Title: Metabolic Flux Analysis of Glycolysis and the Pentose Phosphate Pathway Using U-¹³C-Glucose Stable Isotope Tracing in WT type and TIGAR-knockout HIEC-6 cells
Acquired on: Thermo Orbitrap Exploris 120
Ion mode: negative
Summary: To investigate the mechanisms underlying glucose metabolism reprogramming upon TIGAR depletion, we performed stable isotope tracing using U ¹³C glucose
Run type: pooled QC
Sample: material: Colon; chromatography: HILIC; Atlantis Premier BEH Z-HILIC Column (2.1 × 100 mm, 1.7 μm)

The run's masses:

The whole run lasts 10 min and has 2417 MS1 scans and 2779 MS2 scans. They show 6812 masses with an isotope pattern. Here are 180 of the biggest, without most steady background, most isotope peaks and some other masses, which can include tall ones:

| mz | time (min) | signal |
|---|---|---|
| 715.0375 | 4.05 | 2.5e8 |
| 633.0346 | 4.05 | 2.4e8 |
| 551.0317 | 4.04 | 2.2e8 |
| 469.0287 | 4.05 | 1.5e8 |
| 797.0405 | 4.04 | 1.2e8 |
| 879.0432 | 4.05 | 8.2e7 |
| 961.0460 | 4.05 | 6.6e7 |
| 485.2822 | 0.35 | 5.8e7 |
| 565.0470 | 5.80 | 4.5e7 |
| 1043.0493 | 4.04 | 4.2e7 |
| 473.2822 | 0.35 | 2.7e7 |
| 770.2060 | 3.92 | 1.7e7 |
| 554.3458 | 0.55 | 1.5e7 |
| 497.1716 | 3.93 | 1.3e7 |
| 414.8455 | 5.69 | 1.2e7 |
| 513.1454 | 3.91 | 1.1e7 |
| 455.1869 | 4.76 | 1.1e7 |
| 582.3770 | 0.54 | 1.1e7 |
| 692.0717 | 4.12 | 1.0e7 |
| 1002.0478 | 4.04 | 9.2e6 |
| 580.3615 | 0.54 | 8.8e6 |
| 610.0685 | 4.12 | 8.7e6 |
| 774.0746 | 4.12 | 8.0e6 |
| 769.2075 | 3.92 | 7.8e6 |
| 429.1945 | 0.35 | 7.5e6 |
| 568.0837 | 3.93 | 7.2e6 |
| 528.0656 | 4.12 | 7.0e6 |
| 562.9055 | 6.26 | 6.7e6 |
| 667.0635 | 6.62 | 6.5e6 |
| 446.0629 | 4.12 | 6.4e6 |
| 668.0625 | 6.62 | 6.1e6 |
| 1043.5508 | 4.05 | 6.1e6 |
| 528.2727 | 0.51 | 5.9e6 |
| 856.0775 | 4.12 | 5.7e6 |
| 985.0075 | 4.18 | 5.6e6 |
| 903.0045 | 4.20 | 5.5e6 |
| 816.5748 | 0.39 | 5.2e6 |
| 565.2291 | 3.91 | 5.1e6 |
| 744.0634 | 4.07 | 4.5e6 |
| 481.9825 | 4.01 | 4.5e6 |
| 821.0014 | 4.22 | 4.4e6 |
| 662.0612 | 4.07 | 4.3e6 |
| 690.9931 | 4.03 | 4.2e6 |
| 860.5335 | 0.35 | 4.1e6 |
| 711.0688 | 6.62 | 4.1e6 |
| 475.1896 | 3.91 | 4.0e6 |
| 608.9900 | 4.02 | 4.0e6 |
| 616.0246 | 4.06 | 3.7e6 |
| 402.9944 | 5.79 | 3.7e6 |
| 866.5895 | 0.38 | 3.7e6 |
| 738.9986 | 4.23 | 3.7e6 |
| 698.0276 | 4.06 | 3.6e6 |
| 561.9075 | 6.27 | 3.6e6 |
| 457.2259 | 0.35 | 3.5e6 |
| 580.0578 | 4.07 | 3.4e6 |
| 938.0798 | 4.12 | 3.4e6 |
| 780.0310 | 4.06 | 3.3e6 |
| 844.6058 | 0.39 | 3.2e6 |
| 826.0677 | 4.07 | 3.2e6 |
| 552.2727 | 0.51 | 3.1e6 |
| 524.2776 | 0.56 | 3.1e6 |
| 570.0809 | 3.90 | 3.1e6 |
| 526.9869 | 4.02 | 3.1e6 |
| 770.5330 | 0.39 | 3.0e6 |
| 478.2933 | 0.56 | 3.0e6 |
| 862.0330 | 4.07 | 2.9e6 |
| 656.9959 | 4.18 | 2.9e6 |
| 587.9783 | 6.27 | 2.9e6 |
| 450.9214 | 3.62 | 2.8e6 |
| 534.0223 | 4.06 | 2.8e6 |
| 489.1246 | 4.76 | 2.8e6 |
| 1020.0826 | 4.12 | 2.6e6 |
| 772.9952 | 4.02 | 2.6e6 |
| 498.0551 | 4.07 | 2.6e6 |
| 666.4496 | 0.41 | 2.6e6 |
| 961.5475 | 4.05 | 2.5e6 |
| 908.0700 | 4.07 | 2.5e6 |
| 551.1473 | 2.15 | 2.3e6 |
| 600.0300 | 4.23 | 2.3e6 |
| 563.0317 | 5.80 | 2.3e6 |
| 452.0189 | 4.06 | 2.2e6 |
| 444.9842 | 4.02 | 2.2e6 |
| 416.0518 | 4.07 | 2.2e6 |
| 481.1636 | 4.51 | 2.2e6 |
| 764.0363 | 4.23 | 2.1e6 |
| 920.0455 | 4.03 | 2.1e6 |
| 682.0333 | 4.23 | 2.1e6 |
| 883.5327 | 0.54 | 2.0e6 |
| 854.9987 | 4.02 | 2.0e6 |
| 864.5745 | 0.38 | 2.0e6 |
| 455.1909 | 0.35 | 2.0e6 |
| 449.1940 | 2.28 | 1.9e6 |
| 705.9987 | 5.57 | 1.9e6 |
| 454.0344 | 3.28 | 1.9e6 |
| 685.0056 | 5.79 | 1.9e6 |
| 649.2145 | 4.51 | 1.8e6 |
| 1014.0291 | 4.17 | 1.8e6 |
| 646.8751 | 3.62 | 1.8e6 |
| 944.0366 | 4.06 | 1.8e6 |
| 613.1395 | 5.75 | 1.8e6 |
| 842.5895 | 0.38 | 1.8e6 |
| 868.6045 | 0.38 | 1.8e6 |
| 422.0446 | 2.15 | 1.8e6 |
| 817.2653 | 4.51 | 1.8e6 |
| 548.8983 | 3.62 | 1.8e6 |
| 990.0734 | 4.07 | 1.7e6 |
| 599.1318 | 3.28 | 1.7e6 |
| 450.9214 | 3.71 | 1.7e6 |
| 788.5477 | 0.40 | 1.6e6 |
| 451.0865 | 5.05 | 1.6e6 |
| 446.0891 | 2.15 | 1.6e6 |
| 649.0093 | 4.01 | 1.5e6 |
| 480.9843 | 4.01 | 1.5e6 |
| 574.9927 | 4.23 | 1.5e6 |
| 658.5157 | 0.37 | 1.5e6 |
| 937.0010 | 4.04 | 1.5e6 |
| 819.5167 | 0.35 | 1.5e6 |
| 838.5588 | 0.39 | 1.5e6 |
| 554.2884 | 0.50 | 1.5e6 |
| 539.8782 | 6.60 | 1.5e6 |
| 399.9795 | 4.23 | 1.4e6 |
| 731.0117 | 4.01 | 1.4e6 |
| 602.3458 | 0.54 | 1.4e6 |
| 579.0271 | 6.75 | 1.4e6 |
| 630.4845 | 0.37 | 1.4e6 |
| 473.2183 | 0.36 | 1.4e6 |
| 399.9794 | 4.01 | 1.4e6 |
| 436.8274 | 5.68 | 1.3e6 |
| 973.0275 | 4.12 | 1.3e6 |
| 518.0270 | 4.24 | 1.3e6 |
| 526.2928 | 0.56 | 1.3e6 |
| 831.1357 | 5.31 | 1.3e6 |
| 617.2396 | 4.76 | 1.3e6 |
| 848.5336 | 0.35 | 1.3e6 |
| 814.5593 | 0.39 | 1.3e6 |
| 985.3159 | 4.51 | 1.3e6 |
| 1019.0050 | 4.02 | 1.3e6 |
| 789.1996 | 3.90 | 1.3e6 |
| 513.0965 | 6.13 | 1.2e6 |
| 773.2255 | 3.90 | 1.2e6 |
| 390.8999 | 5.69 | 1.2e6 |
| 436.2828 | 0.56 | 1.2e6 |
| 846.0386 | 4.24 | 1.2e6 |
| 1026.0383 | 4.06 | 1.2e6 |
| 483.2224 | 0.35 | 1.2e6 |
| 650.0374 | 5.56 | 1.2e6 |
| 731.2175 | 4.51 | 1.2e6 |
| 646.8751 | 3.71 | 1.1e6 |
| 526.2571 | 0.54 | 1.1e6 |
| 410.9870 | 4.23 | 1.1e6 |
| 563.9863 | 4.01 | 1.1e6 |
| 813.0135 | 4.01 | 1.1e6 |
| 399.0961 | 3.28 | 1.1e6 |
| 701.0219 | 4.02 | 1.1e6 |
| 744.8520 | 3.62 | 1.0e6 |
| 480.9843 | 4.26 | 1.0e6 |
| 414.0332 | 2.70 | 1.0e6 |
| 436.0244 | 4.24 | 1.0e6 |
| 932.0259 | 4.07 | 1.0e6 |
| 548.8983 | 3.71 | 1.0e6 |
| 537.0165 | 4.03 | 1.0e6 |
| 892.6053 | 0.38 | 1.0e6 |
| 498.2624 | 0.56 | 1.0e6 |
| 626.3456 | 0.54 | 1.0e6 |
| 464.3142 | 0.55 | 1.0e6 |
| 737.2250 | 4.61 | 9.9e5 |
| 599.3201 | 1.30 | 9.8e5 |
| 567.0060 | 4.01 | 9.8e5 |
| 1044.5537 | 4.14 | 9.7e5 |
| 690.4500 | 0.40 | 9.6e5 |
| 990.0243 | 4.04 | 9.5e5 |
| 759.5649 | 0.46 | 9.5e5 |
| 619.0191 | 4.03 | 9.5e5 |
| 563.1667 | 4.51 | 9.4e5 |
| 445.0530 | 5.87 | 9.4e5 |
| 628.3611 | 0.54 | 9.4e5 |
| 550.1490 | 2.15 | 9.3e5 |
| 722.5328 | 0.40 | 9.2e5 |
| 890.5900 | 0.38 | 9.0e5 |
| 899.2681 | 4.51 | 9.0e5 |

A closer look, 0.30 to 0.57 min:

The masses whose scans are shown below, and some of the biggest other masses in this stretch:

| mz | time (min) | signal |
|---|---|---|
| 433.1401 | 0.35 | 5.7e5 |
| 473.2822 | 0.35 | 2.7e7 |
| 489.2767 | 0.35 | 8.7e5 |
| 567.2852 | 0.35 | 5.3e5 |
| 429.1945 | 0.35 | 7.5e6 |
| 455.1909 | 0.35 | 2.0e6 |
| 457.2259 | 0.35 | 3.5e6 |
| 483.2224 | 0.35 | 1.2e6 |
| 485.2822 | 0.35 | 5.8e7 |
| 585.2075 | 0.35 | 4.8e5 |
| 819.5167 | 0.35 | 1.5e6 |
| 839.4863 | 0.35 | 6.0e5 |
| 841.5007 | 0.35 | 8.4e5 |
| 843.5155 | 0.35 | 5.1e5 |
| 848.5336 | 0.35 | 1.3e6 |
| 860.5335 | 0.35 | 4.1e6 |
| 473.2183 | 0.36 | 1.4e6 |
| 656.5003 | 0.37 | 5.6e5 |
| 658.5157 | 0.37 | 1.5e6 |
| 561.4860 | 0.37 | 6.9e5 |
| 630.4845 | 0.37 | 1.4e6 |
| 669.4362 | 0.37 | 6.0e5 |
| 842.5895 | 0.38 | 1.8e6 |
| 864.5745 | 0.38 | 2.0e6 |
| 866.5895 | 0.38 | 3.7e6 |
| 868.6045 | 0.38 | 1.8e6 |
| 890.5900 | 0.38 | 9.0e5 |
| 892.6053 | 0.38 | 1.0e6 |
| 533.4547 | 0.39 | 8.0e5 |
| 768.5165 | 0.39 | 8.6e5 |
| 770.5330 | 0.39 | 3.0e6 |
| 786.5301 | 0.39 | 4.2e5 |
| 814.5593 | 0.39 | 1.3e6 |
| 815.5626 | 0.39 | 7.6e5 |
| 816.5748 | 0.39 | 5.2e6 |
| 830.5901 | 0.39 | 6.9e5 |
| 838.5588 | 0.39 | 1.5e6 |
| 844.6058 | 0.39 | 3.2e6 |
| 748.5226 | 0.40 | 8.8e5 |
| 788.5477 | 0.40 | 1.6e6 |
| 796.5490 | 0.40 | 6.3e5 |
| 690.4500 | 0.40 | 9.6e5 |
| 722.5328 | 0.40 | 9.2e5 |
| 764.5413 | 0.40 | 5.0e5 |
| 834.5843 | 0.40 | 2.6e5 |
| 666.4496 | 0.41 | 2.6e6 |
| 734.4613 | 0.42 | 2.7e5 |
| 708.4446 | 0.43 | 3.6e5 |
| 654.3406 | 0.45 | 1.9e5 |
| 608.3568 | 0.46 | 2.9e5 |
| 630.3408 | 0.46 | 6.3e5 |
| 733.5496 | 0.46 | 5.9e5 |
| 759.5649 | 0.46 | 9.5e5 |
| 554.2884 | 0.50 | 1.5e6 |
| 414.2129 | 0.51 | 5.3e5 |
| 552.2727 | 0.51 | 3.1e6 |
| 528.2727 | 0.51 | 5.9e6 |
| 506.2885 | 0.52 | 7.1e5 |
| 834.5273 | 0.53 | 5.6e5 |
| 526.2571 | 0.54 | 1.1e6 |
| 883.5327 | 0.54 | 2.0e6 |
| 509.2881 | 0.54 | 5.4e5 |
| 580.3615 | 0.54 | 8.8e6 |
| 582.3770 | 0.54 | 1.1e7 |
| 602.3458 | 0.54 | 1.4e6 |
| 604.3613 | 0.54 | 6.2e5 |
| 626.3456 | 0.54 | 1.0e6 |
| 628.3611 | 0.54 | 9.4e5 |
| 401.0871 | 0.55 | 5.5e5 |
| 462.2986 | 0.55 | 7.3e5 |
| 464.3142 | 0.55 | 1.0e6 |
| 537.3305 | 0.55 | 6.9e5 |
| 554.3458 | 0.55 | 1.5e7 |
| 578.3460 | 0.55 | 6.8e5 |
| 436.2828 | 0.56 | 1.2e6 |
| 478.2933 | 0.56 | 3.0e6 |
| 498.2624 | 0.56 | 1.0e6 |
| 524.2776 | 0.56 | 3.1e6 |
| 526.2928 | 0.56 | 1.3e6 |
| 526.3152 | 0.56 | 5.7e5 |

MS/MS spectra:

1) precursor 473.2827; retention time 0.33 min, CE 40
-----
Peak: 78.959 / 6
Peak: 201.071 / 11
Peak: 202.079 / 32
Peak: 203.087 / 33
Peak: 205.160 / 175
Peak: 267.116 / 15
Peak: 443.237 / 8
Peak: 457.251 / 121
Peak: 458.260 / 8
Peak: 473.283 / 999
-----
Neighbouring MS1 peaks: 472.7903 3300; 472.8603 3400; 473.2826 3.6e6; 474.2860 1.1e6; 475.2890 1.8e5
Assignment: C28H42O4P-; most likely C28H43O4P as [M-H]-. No structure assigned. Confidence 0.96.
Fragment ions: m/z 205.160 C14H21O-; m/z 267.116 C14H20O3P-; m/z 443.237 C26H36O4P- (C2H6 lost); m/z 457.251 C27H38O4P- (CH4 lost); m/z 473.283 C28H42O4P- (precursor)
Ranked candidates for C28H43O4P [M-H]-: bis(2,4-ditert-butylphenyl) hydrogen phosphate, CC(C)(C)c1ccc(OP(=O)(O)Oc2ccc(C(C)(C)C)cc2C(C)(C)C)c(C(C)(C)C)c1: 24%; bis(3,5-ditert-butyl-4-hydroxyphenyl)phosphinic acid, CC(C)(C)c1cc(P(=O)(O)c2cc(C(C)(C)C)c(O)c(C(C)(C)C)c2)cc(C(C)(C)C)c1O: 22%; bis(3,5-ditert-butylphenyl) hydrogen phosphate, CC(C)(C)c1cc(OP(=O)(O)Oc2cc(C(C)(C)C)cc(C(C)(C)C)c2)cc(C(C)(C)C)c1: 9%; CC(C)(C)CC(C)(C)c1ccc(OP(=O)(O)Oc2ccc(C(C)(C)CC(C)(C)C)cc2)cc1: 6%; none of these: 39%

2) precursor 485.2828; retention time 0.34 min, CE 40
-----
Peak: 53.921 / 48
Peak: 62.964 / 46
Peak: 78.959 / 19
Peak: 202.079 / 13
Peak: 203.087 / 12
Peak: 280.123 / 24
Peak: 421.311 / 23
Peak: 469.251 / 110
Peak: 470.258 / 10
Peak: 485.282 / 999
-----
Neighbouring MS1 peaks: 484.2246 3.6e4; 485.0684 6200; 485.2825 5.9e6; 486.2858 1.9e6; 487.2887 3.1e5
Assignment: Tentative composition C29H42O4P-. Confidence 0.84. Class: Organic phosphoric acids and derivatives.
Fragment ions: m/z 78.959 O3P-; m/z 280.123 C15H21O3P-•; m/z 469.251 C28H38O4P- (CH4 lost); m/z 485.282 C29H42O4P- (precursor)

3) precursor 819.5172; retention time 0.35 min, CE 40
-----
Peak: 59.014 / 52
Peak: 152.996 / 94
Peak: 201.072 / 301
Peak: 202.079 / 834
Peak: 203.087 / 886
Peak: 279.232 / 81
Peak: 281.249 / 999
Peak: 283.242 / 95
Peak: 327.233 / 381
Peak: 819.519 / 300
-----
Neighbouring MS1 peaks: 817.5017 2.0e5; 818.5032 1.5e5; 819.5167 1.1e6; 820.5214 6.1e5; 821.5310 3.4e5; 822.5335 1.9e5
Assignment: Fragments are those of a phosphatidylglycerol (or its isomer BMP). Mass fits PG 18:1_22:6, C46H77O10P, as [M-H]-. Double-bond positions are not determined.
Fragment ions: m/z 59.014 C2H3O2-; m/z 152.996 C3H6O5P-; m/z 281.249 C18H33O2-; m/z 327.233 C22H31O2-; m/z 819.519 C46H76O10P- (precursor)

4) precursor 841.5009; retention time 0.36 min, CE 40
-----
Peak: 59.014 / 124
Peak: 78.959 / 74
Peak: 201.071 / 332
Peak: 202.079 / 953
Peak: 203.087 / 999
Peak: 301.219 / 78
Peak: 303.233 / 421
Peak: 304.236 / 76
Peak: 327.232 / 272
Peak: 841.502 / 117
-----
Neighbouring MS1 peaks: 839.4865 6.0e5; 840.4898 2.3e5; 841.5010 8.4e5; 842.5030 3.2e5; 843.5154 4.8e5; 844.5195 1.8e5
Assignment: Appears at about the same time as scan 3, and together they fit one molecule, C46H77O10P, as [M-H]- there and [M+Na-2H]- here. Without that clue: Level 3: PG 20:4_22:6 | C48H75O10P | [M-H]-.
Fragment ions: m/z 59.014 C2H3O2-; m/z 78.959 O3P-; m/z 303.233 C20H31O2-; m/z 327.232 C22H31O2-; m/z 841.502 C48H74O10P- (precursor)

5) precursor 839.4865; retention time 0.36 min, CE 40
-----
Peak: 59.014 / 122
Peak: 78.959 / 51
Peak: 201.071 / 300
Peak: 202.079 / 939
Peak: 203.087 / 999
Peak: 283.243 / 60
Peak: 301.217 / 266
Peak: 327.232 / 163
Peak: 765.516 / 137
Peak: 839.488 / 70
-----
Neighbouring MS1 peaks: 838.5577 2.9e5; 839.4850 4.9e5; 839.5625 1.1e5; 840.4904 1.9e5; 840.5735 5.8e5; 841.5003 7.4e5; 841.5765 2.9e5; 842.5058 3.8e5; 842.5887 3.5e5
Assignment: Lipid: PG 20:5_22:6 (C48H73O10P, [M-H]-). Chain lengths come from the fragments; sn-positions and double-bond positions are open.
Fragment ions: m/z 59.014 C2H3O2-; m/z 78.959 O3P-; m/z 283.243 C21H31-; m/z 301.217 C20H29O2-; m/z 327.232 C22H31O2-; m/z 839.488 C48H72O10P- (precursor)

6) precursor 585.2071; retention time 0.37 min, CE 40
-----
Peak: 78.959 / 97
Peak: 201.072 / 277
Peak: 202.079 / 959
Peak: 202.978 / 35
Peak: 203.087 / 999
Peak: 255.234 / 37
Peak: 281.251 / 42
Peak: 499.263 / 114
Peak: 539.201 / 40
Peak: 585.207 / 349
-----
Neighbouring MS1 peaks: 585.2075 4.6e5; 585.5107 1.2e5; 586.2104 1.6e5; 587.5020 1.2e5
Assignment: Tentative formulas, best first: C22H38N2O14P- 0.14. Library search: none.

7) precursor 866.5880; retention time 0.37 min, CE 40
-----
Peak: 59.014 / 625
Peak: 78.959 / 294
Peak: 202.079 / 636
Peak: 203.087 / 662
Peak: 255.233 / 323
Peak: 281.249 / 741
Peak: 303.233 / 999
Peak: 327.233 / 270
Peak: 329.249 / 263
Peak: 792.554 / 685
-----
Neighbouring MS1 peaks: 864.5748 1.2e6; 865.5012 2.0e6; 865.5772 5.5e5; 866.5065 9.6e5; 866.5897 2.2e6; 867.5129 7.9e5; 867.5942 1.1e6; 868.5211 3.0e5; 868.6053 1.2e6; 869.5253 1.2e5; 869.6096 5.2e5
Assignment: The ion is C46H86NNaO10P-. Another ion of the same compound would help confirm this. Confidence 0.94.
Fragment ions: m/z 59.014 C2H3O2-; m/z 78.959 O3P-; m/z 255.233 C16H31O2-; m/z 281.249 C18H33O2-; m/z 303.233 C20H31O2-; m/z 327.233 C22H31O2-; m/z 329.249 C22H33O2-

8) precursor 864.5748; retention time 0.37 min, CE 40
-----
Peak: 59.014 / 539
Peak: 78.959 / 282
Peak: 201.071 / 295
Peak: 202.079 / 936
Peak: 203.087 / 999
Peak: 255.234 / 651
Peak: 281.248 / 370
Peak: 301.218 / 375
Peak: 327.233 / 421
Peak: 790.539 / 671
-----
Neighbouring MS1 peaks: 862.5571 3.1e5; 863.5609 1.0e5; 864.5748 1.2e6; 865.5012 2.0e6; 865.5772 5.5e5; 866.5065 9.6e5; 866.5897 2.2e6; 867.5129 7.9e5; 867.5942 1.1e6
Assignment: Fragments are those of a phosphatidylcholine. Mass fits PC 38:6, C46H80NO8P, as [M+CH3COO]-.
Fragment ions: m/z 59.014 C2H3O2-; m/z 78.959 O3P-; m/z 255.234 C16H31O2-; m/z 281.248 C18H33O2-; m/z 301.218 C20H29O2-; m/z 327.233 C22H31O2-; m/z 790.539 C45H77NO8P- (C3H6O2 lost)

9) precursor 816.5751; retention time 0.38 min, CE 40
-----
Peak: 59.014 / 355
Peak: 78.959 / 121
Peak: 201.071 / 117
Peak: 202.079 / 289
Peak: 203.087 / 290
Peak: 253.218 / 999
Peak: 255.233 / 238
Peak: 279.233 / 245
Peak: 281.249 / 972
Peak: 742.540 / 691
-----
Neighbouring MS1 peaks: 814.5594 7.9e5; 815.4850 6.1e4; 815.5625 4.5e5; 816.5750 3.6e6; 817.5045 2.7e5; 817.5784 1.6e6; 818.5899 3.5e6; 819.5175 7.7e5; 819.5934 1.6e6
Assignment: Level 3: PC 16:1_18:1 | C42H80NO8P | [M+CH3COO]-. Chain lengths come from the fragments; sn-positions and double-bond positions are open.
Fragment ions: m/z 59.014 C2H3O2-; m/z 78.959 O3P-; m/z 253.218 C16H29O2-; m/z 255.233 C16H31O2-; m/z 279.233 C18H31O2-; m/z 281.249 C18H33O2-; m/z 742.540 C41H77NO8P- (C3H6O2 lost)

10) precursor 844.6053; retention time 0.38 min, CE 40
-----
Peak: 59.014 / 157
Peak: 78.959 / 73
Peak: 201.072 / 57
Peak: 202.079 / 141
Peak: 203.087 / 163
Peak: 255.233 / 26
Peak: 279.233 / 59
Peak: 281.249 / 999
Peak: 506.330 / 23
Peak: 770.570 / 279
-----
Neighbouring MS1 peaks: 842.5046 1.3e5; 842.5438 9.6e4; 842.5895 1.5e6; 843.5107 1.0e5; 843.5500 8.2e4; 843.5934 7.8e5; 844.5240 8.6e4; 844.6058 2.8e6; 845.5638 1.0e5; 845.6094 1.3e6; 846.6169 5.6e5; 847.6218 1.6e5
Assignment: Fragments are those of a phosphatidylcholine. Mass fits PC 18:1_18:1, C44H84NO8P, as [M+CH3COO]-. Chain lengths come from the fragments; sn-positions and double-bond positions are open.
Fragment ions: m/z 59.014 C2H3O2-; m/z 78.959 O3P-; m/z 279.233 C18H31O2-; m/z 281.249 C18H33O2-; m/z 770.570 C43H81NO8P- (C3H6O2 lost)

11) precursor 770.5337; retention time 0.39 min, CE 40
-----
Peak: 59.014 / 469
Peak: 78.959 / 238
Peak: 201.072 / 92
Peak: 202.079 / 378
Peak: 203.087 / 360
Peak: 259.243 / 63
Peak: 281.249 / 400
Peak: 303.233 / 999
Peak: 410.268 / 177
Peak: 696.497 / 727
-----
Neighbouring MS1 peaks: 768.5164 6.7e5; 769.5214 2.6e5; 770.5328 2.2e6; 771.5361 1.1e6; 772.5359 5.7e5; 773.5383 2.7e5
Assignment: Tentative composition C42H77NO9P-. Confidence 0.66. Class: Glycerophospholipids.
Fragment ions: m/z 59.014 C2H3O2-; m/z 78.959 O3P-; m/z 259.243 C19H31-; m/z 281.249 C18H33O2-; m/z 303.233 C20H31O2-; m/z 410.268 C19H41NO6P-; m/z 696.497 C39H71NO7P- (C3H6O2 lost)

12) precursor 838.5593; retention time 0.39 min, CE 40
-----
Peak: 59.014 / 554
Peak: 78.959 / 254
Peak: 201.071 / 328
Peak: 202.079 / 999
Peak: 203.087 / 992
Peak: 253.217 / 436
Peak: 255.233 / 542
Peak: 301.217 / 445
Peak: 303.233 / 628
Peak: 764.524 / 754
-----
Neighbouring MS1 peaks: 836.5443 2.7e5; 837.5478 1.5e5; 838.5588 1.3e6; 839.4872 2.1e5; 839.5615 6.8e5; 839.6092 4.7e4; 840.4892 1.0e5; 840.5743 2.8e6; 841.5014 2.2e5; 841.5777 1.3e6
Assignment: Appears at about the same time as scan 9, and together they fit one molecule, C42H80NO8P, as [M+CH3COO]- there and [M-H+CH3COONa]- here. So this ion is probably C44H82NNaO10P-.
Fragment ions: m/z 59.014 C2H3O2-; m/z 78.959 O3P-; m/z 253.217 C16H29O2-; m/z 255.233 C16H31O2-; m/z 301.217 C20H29O2-; m/z 303.233 C20H31O2-; m/z 764.524 C43H75NO8P-

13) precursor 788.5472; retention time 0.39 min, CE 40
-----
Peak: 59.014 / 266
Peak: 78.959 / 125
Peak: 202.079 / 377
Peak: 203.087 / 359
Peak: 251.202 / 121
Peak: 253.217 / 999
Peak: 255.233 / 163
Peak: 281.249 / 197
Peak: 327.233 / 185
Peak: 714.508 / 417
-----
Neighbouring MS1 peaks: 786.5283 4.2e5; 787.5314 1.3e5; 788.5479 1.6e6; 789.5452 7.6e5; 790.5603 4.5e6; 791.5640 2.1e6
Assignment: Level 3: PC 16:1_16:1 | C40H76NO8P | [M+CH3COO]-. Chain lengths come from the fragments; sn-positions and double-bond positions are open.
Fragment ions: m/z 59.014 C2H3O2-; m/z 78.959 O3P-; m/z 251.202 C16H27O2-; m/z 253.217 C16H29O2-; m/z 255.233 C16H31O2-; m/z 281.249 C18H33O2-; m/z 327.233 C22H31O2-; m/z 714.508 C39H73NO8P- (C3H6O2 lost)

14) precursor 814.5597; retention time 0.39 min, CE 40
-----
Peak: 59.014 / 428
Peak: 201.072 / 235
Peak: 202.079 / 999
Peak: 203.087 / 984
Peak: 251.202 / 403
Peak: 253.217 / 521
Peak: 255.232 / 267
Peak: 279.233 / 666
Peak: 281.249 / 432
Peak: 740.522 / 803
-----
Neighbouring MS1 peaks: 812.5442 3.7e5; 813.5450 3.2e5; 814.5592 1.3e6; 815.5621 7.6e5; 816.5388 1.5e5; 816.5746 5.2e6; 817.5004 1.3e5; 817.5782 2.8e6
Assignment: phosphatidylcholine; PC 34:3; C42H78NO8P; [M+CH3COO]-.
Fragment ions: m/z 59.014 C2H3O2-; m/z 251.202 C16H27O2-; m/z 253.217 C16H29O2-; m/z 255.232 C16H31O2-; m/z 279.233 C18H31O2-; m/z 281.249 C18H33O2-; m/z 740.522 C41H75NO8P- (C3H6O2 lost)

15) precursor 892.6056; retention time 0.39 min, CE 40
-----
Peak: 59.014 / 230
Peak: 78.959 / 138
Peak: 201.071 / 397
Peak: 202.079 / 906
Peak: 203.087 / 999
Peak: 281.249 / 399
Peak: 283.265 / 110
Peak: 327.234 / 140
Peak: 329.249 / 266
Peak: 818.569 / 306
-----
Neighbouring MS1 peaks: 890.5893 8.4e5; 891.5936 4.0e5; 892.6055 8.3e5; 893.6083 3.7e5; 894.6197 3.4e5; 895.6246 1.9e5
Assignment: PC 40:6, C48H84NO8P, [M+CH3COO]-; phosphatidylcholine by its class-specific fragments. Only the total of carbons and double bonds is known.
Fragment ions: m/z 59.014 C2H3O2-; m/z 78.959 O3P-; m/z 281.249 C18H33O2-; m/z 283.265 C18H35O2-; m/z 329.249 C22H33O2-; m/z 818.569 C47H81NO8P- (C3H6O2 lost)

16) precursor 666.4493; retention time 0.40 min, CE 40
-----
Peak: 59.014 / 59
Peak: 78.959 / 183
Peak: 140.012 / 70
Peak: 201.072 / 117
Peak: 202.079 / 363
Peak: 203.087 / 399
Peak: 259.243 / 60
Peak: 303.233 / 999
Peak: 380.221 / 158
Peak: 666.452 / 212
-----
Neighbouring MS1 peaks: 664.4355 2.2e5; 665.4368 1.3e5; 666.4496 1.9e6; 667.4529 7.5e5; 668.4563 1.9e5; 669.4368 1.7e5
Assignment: Tentative formulas, best first: C37H65NO7P- 0.82. If right, neutral C37H66NO7P, [M-H]-. Under C37H65NO7P-: peaks explained: 380.221 C17H35NO6P-, 303.233 C20H31O2-, 259.243 C19H31-, 140.012 C2H7NO4P-, 78.959 O3P-, 59.014 C2H3O2-. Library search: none.

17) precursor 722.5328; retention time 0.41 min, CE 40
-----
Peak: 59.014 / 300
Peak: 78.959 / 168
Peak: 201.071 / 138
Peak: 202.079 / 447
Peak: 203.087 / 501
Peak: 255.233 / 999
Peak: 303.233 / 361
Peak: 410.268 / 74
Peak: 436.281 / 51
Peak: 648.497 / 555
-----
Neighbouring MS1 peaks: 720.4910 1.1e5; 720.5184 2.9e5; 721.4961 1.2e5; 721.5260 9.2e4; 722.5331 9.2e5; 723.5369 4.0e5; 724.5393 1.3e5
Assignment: Low-mass fragments fit 59.014 C2H3O2-. Tentative formulas, best first: C40H72N3O8- 0.21. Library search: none.

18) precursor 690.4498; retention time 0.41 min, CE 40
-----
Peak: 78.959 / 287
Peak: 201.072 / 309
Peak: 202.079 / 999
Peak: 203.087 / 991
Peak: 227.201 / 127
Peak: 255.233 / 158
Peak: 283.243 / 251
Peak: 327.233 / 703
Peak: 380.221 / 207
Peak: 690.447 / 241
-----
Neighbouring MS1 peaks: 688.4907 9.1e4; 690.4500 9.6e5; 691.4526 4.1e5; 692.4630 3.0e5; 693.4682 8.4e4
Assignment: Best formula C39H66NO7P as [M-H]-; not identified further.
Fragment ions: m/z 78.959 O3P-; m/z 227.201 C14H27O2-; m/z 255.233 C16H31O2-; m/z 283.243 C21H31-; m/z 327.233 C22H31O2-; m/z 380.221 C17H35NO6P-; m/z 690.447 C39H65NO7P- (precursor)

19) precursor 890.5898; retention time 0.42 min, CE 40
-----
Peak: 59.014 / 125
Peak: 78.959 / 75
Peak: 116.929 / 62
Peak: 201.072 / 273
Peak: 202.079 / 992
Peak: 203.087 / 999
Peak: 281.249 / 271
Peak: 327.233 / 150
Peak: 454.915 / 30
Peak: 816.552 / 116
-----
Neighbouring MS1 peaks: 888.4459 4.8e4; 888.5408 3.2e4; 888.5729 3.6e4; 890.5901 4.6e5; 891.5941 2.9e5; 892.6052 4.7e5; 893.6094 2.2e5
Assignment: Level 3: PC 18:1_22:6 | C48H82NO8P | [M+CH3COO]-.
Fragment ions: m/z 59.014 C2H3O2-; m/z 78.959 O3P-; m/z 281.249 C18H33O2-; m/z 327.233 C22H31O2-

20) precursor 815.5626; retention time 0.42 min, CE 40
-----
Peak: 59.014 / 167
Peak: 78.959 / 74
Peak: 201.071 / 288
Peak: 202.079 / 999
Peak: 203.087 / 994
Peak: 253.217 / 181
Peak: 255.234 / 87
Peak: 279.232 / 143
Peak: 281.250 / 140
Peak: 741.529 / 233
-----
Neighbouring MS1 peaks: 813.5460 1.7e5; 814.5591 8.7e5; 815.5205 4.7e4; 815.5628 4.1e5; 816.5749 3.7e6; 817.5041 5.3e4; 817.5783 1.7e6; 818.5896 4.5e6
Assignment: [M+CH3COO]- of PC 34:3, C42H78NO8P. What was isolated is the M+1 isotope of that ion. Confidence 0.90.

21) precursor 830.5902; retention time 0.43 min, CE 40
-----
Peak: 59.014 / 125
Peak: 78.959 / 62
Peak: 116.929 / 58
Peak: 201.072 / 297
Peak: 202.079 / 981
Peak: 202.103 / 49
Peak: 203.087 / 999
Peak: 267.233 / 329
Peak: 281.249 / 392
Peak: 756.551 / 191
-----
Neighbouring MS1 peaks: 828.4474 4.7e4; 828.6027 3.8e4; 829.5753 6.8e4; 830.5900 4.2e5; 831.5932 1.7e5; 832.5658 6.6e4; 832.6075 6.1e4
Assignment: Elutes with scan 10, and the two masses fit one molecule, C44H84NO8P, as [M+CH3COO]- there and [M+HCOO]- here. Going by this scan only: phosphatidylcholine; PC 17:1_18:1; C43H82NO8P; [M+CH3COO]-. Chain lengths come from the fragments; sn-positions and double-bond positions are open.
Fragment ions: m/z 59.014 C2H3O2-; m/z 78.959 O3P-; m/z 267.233 C17H31O2-; m/z 281.249 C18H33O2-

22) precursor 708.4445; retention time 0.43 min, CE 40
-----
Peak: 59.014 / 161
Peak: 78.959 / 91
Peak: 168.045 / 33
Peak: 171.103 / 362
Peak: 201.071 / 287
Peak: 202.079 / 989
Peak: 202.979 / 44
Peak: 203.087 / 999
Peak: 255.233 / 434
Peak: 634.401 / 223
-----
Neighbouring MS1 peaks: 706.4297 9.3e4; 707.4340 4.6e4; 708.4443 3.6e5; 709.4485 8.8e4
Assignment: Low-mass fragments fit 171.103 C9H15O3-, 59.014 C2H3O2-. No confident formula. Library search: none.

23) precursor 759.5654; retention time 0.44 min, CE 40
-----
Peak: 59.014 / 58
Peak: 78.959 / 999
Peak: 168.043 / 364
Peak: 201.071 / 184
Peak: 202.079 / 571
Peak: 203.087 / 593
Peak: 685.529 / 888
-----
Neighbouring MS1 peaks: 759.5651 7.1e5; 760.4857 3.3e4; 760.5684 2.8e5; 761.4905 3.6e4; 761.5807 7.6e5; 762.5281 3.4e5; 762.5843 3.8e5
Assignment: The ion is C41H80N2O8P-. Confidence 0.92. Class: Sphingolipids.
Fragment ions: m/z 59.014 C2H3O2-; m/z 78.959 O3P-; m/z 168.043 C4H11NO4P-; m/z 685.529 C38H74N2O6P- (C3H6O2 lost)

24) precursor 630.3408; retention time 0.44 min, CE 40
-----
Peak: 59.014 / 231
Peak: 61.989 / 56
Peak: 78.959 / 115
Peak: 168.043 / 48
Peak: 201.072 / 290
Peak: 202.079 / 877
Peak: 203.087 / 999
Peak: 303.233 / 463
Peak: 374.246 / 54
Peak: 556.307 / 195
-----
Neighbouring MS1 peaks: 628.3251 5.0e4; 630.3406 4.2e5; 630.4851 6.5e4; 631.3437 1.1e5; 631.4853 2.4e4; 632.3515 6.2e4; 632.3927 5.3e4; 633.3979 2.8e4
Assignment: Tentative composition C29H54NNaO10P-. Another ion of the same compound would help confirm this. Confidence 0.63.
Fragment ions: m/z 59.014 C2H3O2-; m/z 78.959 O3P-; m/z 303.233 C20H31O2-; m/z 374.246 C19H37NO4P-; m/z 556.307 C28H47NO8P-

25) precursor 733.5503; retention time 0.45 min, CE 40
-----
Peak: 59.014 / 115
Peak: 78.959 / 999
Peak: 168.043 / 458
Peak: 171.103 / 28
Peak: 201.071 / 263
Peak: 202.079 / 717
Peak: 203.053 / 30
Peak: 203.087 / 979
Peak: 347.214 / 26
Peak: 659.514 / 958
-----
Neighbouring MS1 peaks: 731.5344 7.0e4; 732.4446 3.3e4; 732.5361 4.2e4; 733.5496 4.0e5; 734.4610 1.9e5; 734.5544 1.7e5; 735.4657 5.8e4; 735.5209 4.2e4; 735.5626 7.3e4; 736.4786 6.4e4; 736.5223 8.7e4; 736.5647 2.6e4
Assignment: The ion is C39H78N2O8P-. Confidence 0.99.
Fragment ions: m/z 59.014 C2H3O2-; m/z 78.959 O3P-; m/z 168.043 C4H11NO4P-; m/z 659.514 C36H72N2O6P- (C3H6O2 lost)

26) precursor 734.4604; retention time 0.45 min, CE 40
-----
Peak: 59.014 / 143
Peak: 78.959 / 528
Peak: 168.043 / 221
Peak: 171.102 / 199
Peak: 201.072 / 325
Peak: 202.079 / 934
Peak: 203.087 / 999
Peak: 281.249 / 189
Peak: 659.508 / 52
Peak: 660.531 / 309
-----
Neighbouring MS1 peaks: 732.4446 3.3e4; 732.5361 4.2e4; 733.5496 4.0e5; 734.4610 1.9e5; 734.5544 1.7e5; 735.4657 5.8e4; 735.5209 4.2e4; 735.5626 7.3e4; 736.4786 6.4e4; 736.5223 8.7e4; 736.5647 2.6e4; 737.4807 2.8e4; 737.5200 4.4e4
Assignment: Low-mass fragments fit 171.102 C9H15O3-, 59.014 C2H3O2-. No confident formula. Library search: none.

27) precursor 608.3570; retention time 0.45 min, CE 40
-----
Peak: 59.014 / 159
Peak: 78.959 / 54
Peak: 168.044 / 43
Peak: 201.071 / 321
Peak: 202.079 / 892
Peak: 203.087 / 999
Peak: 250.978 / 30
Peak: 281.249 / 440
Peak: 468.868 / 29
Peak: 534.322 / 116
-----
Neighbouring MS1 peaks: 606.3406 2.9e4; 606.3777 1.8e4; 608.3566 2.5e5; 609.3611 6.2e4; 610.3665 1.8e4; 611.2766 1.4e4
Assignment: Tentative composition C29H55NO10P-. Confidence 0.81. Class: Glycerophospholipids.
Fragment ions: m/z 59.014 C2H3O2-; m/z 78.959 O3P-; m/z 168.044 C4H11NO4P-; m/z 281.249 C18H33O2-; m/z 534.322 C26H49NO8P- (C3H6O2 lost)

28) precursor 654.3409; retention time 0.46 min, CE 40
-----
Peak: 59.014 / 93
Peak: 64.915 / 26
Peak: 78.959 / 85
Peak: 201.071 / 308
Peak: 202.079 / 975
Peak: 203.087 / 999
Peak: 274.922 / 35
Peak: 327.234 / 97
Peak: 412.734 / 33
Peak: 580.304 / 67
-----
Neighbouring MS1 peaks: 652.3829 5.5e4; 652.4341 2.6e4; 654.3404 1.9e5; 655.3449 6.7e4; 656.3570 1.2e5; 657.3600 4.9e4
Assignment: Formula C33H54NO10P ([M-H]-), rings plus double bonds: 8. No structure assigned.
Fragment ions: m/z 59.014 C2H3O2-; m/z 78.959 O3P-; m/z 327.234 C22H31O2-; m/z 580.304 C30H47NO8P- (C3H6O2 lost)

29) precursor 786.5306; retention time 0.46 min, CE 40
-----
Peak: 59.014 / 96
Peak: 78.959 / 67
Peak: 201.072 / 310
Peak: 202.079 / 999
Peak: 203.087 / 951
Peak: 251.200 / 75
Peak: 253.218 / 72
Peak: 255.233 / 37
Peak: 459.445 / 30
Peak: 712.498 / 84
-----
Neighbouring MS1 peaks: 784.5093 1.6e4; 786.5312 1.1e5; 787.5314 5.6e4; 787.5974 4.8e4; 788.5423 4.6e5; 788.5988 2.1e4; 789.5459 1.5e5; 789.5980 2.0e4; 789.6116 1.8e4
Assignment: Tentative composition C42H77NO10P-. Confidence 0.53.
Fragment ions: m/z 59.014 C2H3O2-; m/z 78.959 O3P-; m/z 253.218 C16H29O2-

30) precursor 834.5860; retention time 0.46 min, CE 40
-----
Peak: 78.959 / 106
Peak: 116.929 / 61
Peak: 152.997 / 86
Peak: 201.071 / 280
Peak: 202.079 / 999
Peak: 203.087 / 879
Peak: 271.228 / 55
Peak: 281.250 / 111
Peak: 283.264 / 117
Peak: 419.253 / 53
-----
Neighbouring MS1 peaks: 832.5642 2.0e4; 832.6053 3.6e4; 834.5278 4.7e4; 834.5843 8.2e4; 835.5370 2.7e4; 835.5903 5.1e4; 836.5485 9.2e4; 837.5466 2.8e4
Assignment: Tentative composition C44H85NO11P-. Another ion of the same compound would help confirm this. Confidence 0.86.
Fragment ions: m/z 78.959 O3P-; m/z 152.997 C3H6O5P-; m/z 271.228 C16H31O3-; m/z 283.264 C18H35O2-

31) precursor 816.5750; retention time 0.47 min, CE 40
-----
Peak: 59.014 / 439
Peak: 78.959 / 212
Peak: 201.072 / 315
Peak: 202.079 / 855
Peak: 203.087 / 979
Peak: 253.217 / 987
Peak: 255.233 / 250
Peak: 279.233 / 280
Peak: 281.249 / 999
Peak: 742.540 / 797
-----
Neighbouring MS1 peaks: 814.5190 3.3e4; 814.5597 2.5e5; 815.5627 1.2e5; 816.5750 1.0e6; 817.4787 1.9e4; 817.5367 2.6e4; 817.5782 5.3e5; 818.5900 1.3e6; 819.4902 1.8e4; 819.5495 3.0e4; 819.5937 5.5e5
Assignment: The fragments point to phosphatidylcholine: PC 16:1_18:1, C42H80NO8P, [M+CH3COO]-.
Fragment ions: m/z 59.014 C2H3O2-; m/z 78.959 O3P-; m/z 253.217 C16H29O2-; m/z 255.233 C16H31O2-; m/z 279.233 C18H31O2-; m/z 281.249 C18H33O2-; m/z 742.540 C41H77NO8P- (C3H6O2 lost)

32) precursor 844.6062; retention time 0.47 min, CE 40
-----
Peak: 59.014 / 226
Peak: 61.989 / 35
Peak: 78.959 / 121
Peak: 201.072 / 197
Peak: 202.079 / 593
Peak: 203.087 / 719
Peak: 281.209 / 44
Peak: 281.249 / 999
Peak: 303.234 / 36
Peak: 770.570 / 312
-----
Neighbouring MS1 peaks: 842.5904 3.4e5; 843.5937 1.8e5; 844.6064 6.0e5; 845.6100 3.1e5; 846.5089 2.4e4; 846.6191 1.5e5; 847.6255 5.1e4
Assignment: [M+CH3COO]- of PC 18:1_18:1, C44H84NO8P (rule-based lipid annotation). Double-bond positions are not determined.
Fragment ions: m/z 59.014 C2H3O2-; m/z 78.959 O3P-; m/z 281.249 C18H33O2-; m/z 770.570 C43H81NO8P- (C3H6O2 lost)

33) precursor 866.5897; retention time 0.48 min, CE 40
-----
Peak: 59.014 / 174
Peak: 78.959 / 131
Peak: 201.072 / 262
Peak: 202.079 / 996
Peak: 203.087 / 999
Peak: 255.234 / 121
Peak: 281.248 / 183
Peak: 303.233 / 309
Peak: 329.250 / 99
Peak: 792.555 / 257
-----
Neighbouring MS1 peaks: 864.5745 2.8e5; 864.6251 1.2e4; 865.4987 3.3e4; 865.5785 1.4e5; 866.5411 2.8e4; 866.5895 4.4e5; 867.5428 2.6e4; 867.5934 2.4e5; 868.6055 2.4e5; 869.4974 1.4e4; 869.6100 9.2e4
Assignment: Appears at about the same time as scan 10, and together they fit one molecule, C44H84NO8P, as [M+CH3COO]- there and [M-H+CH3COONa]- here. So this ion is probably C46H86NNaO10P-.
Fragment ions: m/z 59.014 C2H3O2-; m/z 78.959 O3P-; m/z 255.234 C16H31O2-; m/z 281.248 C18H33O2-; m/z 303.233 C20H31O2-; m/z 792.555 C45H79NO8P-

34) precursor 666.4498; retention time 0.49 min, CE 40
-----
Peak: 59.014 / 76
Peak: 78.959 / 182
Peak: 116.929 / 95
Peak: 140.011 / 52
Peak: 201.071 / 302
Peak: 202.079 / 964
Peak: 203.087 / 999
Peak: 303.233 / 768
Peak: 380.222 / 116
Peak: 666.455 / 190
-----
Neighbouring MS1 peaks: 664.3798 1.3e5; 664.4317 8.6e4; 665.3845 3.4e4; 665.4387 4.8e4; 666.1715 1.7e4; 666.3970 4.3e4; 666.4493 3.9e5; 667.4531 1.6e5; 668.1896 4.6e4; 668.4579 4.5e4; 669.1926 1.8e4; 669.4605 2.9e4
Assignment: Best formula C37H66NO7P as [M-H]-; not identified further.
Fragment ions: m/z 59.014 C2H3O2-; m/z 78.959 O3P-; m/z 140.011 C2H7NO4P-; m/z 303.233 C20H31O2-; m/z 380.222 C17H35NO6P-; m/z 666.455 C37H65NO7P- (precursor)

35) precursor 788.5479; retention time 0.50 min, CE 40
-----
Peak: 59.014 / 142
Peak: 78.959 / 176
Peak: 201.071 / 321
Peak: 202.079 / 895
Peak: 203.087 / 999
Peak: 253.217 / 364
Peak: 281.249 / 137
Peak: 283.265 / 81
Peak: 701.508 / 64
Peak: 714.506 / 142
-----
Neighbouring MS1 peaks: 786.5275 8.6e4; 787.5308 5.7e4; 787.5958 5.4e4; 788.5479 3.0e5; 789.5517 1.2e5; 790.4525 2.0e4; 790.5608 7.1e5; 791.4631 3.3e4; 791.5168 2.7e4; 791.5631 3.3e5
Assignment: The ion is C42H79NO10P-. Confidence 0.99. Class: Glycerophospholipids.
Fragment ions: m/z 59.014 C2H3O2-; m/z 78.959 O3P-; m/z 253.217 C16H29O2-; m/z 281.249 C18H33O2-; m/z 283.265 C18H35O2-

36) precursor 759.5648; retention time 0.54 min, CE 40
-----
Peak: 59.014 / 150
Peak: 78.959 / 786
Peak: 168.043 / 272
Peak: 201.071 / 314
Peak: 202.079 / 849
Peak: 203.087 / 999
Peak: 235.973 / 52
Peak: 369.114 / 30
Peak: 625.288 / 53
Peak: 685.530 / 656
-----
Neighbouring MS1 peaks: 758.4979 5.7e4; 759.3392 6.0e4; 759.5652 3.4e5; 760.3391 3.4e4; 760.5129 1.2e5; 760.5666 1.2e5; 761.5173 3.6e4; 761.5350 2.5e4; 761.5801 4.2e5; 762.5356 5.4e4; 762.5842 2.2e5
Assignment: [M+CH3COO]- of SM 34:2;O2, C39H77N2O6P. Confidence 0.92.
Fragment ions: m/z 59.014 C2H3O2-; m/z 78.959 O3P-; m/z 168.043 C4H11NO4P-; m/z 685.530 C38H74N2O6P- (C3H6O2 lost)

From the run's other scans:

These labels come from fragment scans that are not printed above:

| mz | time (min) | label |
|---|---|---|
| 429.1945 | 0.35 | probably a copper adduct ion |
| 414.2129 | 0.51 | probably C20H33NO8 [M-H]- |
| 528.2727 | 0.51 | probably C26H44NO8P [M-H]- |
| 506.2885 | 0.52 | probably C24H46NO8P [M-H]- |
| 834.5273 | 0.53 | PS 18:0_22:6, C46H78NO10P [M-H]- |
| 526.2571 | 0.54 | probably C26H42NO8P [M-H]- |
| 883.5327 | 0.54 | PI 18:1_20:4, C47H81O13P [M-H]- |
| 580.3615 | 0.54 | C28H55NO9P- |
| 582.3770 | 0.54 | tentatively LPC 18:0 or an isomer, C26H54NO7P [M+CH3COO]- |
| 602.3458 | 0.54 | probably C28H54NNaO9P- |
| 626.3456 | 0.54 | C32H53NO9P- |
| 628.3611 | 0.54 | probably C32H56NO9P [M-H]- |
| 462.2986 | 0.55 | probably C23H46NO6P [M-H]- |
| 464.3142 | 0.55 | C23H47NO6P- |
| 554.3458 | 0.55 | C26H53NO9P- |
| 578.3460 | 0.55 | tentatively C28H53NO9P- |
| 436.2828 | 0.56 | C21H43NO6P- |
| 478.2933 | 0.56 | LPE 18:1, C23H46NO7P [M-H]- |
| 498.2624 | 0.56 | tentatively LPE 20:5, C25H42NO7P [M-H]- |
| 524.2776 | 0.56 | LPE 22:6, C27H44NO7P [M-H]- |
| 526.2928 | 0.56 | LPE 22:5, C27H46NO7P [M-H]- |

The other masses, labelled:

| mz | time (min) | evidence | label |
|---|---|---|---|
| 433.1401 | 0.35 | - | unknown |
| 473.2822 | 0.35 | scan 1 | probably C28H43O4P [M-H]- |
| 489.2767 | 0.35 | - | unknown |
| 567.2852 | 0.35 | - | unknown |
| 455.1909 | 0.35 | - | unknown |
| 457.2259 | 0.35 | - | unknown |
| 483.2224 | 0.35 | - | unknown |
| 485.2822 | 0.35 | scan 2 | tentatively C29H42O4P- |
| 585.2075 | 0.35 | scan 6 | unknown |
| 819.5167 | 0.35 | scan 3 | PG 18:1_22:6 or its isomer BMP, C46H77O10P [M-H]- |
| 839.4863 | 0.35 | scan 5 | PG 20:5_22:6 or its isomer BMP, C48H73O10P [M-H]- |
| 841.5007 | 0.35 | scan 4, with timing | PG 20:4_22:6 or its isomer BMP, C48H75O10P [M-H]-, though it may just be [M+Na-2H]- of the molecule that gives 819.5167 (PG 18:1_22:6 or its isomer BMP) |
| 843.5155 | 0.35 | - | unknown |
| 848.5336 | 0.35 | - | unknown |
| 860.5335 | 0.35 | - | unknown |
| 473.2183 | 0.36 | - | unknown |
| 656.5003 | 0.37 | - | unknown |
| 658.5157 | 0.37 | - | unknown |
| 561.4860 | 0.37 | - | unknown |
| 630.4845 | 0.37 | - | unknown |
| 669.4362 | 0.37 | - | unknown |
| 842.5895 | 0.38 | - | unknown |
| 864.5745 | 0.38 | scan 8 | PC 38:6, C46H80NO8P [M+CH3COO]- |
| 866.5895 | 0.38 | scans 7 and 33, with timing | probably [M-H+CH3COONa]- of the molecule that gives 844.6058 (PC 18:1_18:1) |
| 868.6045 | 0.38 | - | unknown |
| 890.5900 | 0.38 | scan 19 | PC 18:1_22:6, C48H82NO8P [M+CH3COO]- |
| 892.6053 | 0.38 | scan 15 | PC 40:6, C48H84NO8P [M+CH3COO]- |
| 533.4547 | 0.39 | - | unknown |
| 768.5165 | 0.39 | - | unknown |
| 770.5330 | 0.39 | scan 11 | tentatively C42H77NO9P- |
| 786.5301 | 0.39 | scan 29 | tentatively C42H77NO10P- |
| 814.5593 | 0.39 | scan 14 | PC 34:3, C42H78NO8P [M+CH3COO]- |
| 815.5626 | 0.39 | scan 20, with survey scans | probably an isotope peak of 814.5593 |
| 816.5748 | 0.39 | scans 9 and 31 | PC 16:1_18:1, C42H80NO8P [M+CH3COO]- |
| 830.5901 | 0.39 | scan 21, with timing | PC 17:1_18:1, C43H82NO8P [M+CH3COO]-, though it may just be [M+HCOO]- of the molecule that gives 844.6058 (PC 18:1_18:1) |
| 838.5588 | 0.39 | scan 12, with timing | probably [M-H+CH3COONa]- of the molecule that gives 816.5748 (PC 16:1_18:1) |
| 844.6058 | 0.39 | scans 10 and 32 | PC 18:1_18:1, C44H84NO8P [M+CH3COO]- |
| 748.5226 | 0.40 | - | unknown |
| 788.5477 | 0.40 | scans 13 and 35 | PC 16:1_16:1, C40H76NO8P [M+CH3COO]- |
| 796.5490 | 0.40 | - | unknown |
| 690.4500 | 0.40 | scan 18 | probably C39H66NO7P [M-H]- |
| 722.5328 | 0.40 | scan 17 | unknown |
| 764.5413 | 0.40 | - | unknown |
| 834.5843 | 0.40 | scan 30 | tentatively C44H85NO11P- |
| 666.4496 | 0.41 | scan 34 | probably C37H66NO7P [M-H]- |
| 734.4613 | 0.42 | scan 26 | unknown |
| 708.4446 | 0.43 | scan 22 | unknown |
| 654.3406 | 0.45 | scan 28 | probably C33H54NO10P [M-H]- |
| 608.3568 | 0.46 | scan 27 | tentatively C29H55NO10P- |
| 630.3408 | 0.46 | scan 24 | tentatively C29H54NNaO10P- |
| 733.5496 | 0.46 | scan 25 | C39H78N2O8P- |
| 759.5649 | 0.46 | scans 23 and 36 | SM 34:2;O2, C39H77N2O6P [M+CH3COO]- |
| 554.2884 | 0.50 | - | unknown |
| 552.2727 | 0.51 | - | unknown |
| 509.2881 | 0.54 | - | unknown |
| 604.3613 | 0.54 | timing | probably [M-H+CH3COONa]- of the molecule that gives 582.3770 (tentatively LPC 18:0 or an isomer) |
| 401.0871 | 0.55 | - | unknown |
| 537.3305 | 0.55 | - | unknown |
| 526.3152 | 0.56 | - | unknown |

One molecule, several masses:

- At 0.39 min, 2 masses probably come from one molecule, PC 16:1_18:1 (C42H80NO8P): 816.5748 [M+CH3COO]- and 838.5588 [M-H+CH3COONa]-.
- At 0.39 min, 2 masses probably come from one molecule, PC 18:1_18:1 (C44H84NO8P): 844.6058 [M+CH3COO]- and 866.5895 [M-H+CH3COONa]-.
- At 0.54 min, 2 masses probably come from one molecule, tentatively LPC 18:0 or an isomer (C26H54NO7P): 582.3770 [M+CH3COO]- and 604.3613 [M-H+CH3COONa]-.